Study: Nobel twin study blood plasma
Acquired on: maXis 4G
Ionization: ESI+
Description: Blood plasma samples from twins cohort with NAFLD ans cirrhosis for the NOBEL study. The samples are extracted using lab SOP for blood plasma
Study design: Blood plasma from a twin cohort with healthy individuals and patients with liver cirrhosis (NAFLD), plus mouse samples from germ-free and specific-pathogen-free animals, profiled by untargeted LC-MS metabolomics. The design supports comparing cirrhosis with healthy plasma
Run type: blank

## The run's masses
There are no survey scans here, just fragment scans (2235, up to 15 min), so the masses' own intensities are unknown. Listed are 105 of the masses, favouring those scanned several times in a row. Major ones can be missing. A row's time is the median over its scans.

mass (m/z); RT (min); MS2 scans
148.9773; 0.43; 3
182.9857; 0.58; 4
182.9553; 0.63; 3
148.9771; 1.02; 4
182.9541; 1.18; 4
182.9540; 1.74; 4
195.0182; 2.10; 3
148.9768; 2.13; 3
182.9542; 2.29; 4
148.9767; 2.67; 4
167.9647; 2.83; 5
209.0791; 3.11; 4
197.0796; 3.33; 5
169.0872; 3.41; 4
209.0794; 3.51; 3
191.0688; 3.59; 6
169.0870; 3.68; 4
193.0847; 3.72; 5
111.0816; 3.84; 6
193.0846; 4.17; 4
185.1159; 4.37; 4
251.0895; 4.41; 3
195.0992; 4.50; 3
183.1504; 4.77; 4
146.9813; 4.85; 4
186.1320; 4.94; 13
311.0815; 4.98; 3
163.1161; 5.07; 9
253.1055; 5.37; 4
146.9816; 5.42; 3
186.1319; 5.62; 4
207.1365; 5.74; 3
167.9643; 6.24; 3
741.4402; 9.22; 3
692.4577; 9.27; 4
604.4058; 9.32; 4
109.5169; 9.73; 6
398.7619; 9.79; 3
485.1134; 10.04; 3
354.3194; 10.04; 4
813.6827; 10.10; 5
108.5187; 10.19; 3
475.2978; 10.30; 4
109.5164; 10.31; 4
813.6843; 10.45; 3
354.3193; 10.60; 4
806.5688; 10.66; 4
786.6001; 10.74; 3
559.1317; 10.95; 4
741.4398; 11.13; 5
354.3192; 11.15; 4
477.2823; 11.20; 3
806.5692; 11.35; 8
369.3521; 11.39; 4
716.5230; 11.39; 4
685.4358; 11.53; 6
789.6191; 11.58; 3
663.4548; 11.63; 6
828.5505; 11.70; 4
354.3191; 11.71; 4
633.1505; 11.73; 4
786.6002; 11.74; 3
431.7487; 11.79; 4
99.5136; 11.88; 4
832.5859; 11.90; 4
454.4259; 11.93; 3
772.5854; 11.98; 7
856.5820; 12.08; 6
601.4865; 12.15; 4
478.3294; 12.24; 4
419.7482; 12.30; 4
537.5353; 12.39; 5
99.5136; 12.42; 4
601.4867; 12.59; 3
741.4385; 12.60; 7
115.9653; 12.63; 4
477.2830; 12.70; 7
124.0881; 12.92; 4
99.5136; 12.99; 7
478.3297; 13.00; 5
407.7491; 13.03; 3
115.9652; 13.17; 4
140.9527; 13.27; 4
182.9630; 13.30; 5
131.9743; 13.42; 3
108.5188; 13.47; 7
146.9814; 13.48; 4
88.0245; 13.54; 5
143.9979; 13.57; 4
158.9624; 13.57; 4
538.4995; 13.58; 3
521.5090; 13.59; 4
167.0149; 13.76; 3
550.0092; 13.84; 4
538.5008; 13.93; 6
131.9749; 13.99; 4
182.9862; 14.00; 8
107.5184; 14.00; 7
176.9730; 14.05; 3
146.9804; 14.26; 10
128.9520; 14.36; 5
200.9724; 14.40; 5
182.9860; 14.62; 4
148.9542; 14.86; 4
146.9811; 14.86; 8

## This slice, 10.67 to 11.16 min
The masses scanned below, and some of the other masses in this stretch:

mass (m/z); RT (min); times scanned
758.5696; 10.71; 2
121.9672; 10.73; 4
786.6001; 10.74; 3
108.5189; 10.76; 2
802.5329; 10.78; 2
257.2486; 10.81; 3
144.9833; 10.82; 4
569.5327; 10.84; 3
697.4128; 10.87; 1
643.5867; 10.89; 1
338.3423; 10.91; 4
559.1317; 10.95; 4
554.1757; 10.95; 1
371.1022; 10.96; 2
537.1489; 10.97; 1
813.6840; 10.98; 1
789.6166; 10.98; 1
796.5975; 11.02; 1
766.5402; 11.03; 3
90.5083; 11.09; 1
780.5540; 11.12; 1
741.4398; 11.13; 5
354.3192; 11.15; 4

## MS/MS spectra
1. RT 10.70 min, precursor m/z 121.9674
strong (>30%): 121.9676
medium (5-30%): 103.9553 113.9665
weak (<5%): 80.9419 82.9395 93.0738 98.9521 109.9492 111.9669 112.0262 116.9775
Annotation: Reads as inorganic or metal-containing ion.

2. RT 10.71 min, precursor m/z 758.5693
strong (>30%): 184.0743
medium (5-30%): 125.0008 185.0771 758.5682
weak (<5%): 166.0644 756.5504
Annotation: Fragments are those of a phosphatidylcholine. Mass fits PC 34:2, C42H80NO8P, as [M+H]+. Sum composition; the individual chains are not resolved.
Peak formulas, by exact mass:
m/z 758.5682 C42H81NO8P+ precursor
m/z 184.0743 C5H15NO4P+
m/z 125.0008 C2H6O4P+

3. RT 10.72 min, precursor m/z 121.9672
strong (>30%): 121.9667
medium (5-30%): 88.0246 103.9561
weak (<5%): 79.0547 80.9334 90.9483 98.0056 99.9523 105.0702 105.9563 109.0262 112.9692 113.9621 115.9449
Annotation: Reads as inorganic or metal-containing ion.

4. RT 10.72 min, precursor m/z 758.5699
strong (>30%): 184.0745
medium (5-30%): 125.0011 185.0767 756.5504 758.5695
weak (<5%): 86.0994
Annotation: PC 34:2, C42H80NO8P, [M+H]+; phosphatidylcholine by its class-specific fragments.

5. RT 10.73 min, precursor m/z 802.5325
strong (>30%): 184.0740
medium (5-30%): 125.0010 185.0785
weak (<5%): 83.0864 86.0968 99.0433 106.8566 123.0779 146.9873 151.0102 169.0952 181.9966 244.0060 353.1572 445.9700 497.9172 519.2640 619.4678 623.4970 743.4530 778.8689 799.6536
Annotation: The ion is C46H77NO8P+. Class: Glycerophospholipids.
Peak formulas, by exact mass:
m/z 184.0740 C5H15NO4P+
m/z 86.0968 C5H12N+

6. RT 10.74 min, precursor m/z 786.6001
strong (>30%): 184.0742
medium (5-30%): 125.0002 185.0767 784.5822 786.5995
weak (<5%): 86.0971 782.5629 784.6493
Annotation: Level 3: PC 36:2 | C44H84NO8P | [M+H]+. Sum composition; the individual chains are not resolved.
Peak formulas, by exact mass:
m/z 786.5995 C44H85NO8P+ precursor
m/z 184.0742 C5H15NO4P+
m/z 125.0002 C2H6O4P+

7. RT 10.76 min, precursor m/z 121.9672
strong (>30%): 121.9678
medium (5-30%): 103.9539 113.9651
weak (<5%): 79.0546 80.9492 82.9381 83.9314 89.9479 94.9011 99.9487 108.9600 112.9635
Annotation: Reads as inorganic or metal-containing ion. A better scan would help confirm this.

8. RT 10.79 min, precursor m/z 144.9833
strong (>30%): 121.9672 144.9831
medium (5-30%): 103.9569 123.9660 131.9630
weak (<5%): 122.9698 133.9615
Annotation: Ion formula probably C5H2N2NaS+. The call may need more than this one scan. Some main peaks are unassigned, so the spectrum may be mixed.

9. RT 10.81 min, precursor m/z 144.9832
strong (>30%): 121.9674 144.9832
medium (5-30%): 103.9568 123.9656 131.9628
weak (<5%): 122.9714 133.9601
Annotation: Ion formula probably C5H2N2NaS+. The call may need more than this one scan. Some main peaks are unassigned, so the spectrum may be mixed.

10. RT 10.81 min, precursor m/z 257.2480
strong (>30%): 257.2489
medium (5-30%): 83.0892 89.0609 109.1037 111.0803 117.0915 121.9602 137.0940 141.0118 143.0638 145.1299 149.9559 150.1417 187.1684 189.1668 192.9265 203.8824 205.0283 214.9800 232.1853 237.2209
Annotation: Ion formula probably C16H33O2+.

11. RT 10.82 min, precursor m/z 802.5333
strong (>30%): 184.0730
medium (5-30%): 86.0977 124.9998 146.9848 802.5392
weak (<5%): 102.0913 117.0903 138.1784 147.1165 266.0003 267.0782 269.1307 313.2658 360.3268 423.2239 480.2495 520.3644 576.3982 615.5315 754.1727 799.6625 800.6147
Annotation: Ion formula probably C44H78NNaO8P+. Class: Glycerophospholipids. A better scan would help confirm this.
Peak formulas, by exact mass:
m/z 802.5392 C44H78NNaO8P+ precursor
m/z 146.9848 C4H4O4P+

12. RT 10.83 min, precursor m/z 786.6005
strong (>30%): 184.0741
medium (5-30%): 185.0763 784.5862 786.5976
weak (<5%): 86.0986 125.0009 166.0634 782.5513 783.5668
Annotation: Level 3: PC 36:2 | C44H84NO8P | [M+H]+.
Peak formulas, by exact mass:
m/z 786.5976 C44H85NO8P+ precursor
m/z 184.0741 C5H15NO4P+

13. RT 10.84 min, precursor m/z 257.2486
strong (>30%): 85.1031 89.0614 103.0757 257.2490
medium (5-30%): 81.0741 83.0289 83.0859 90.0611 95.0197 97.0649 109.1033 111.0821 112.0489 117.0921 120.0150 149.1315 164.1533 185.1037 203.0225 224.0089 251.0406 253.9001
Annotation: Ion C16H33O2+, likely [M+H]+ of C16H32O2; structure open. Some main peaks are unassigned, so the spectrum may be mixed.

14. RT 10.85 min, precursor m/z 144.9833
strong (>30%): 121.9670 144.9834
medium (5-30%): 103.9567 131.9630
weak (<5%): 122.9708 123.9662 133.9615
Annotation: Ion formula probably C5H2N2NaS+. The call may need more than this one scan. Some main peaks are unassigned, so the spectrum may be mixed.

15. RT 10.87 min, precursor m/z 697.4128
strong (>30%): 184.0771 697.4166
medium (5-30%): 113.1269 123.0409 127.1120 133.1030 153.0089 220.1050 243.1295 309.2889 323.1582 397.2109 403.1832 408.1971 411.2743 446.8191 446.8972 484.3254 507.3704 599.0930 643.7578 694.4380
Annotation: Unassigned.

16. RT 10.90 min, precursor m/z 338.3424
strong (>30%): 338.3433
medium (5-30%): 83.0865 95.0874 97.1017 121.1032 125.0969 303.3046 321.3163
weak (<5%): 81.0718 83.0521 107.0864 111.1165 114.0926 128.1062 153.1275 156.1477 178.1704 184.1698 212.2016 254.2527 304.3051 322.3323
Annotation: Ion C22H44NO+, likely [M+H]+ of C22H43NO; structure open.
Peak formulas, by exact mass:
m/z 338.3433 C22H44NO+ precursor
m/z 321.3163 C22H41O+ (NH3 lost)
m/z 303.3046 C22H39+ (H2O + NH3 lost)
m/z 212.2016 C13H26NO+
m/z 184.1698 C11H22NO+
m/z 153.1275 C10H17O+
m/z 128.1062 C7H14NO+
m/z 125.0969 C8H13O+
m/z 111.1165 C8H15+
m/z 107.0864 C8H11+
m/z 97.1017 C7H13+

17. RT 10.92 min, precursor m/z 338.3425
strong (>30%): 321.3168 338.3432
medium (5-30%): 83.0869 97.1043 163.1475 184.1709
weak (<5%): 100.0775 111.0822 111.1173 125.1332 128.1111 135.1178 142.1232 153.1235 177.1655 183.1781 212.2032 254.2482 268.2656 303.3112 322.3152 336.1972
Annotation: Likely the lipid FA 22:1 amide (C22H43NO, [M+H]+).
Peak formulas, by exact mass:
m/z 338.3432 C22H44NO+ precursor
m/z 321.3168 C22H41O+ (NH3 lost)
m/z 254.2482 C16H32NO+ (C6H12 lost)
m/z 163.1475 C12H19+
m/z 142.1232 C8H16NO+
m/z 135.1178 C10H15+
m/z 125.1332 C9H17+
m/z 111.1173 C8H15+

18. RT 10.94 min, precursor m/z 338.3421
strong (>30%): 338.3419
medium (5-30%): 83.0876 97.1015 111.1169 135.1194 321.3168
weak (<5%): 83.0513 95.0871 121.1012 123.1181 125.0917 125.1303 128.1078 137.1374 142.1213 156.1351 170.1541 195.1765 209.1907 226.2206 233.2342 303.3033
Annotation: Likely the lipid FA 22:1 amide (C22H43NO, [M+H]+).

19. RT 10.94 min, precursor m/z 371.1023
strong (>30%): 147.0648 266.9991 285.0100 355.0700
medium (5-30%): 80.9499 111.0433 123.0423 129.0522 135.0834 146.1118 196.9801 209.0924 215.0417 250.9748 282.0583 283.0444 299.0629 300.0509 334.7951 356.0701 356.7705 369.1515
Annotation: Reads as siloxane background ion. A better scan would help confirm this.

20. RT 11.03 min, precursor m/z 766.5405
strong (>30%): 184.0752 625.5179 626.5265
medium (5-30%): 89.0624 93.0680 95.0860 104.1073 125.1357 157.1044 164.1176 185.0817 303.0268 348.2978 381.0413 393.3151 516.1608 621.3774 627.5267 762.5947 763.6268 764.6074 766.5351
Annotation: The ion is C43H77NO8P+. Class: Glycerophospholipids.
Peak formulas, by exact mass:
m/z 766.5351 C43H77NO8P+ precursor
m/z 626.5265 C37H73NO4P+
m/z 625.5179 C41H69O4+
m/z 621.3774 C34H56NO7P+•
m/z 393.3151 C28H41O+
m/z 303.0268 C11H12O8P+
m/z 185.0817 C9H13O4+
m/z 184.0752 C12H10NO+
m/z 104.1073 C5H14NO+
m/z 95.0860 C7H11+

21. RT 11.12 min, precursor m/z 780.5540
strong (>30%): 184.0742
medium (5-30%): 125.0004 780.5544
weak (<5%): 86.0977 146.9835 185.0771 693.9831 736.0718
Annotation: PC 36:5, C44H78NO8P, [M+H]+; phosphatidylcholine by its class-specific fragments. Only the total of carbons and double bonds is known.
Peak formulas, by exact mass:
m/z 780.5544 C44H79NO8P+ precursor
m/z 184.0742 C5H15NO4P+
m/z 125.0004 C2H6O4P+

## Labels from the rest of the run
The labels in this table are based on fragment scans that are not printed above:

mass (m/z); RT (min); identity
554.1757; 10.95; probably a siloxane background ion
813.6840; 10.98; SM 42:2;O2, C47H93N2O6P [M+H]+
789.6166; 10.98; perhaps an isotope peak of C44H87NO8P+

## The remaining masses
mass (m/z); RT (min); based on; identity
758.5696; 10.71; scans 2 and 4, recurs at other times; PC 34:2, C42H80NO8P [M+H]+ (perhaps background, or a peak's tail)
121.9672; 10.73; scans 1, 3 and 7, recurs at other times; probably an inorganic or metal-containing ion (perhaps background, or a peak's tail)
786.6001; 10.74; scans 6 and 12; PC 36:2, C44H84NO8P [M+H]+
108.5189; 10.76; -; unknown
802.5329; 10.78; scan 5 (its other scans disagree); C46H77NO8P+
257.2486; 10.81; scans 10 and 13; probably C16H32O2 [M+H]+ (the spectrum may be mixed)
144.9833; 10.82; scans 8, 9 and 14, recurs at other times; tentatively C5H2N2NaS+ (the spectrum may be mixed) (perhaps background, or a peak's tail)
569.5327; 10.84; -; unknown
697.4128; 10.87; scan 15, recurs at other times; unknown (perhaps background, or a peak's tail)
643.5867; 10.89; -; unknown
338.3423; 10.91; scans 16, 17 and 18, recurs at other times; likely FA 22:1 amide, C22H43NO [M+H]+, usually a lab contaminant (perhaps background, or a peak's tail)
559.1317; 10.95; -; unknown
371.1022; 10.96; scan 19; probably a siloxane background ion
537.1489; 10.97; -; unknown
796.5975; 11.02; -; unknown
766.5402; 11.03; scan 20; C43H77NO8P+
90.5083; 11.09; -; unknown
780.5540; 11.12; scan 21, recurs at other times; PC 36:5, C44H78NO8P [M+H]+ (perhaps background, or a peak's tail)
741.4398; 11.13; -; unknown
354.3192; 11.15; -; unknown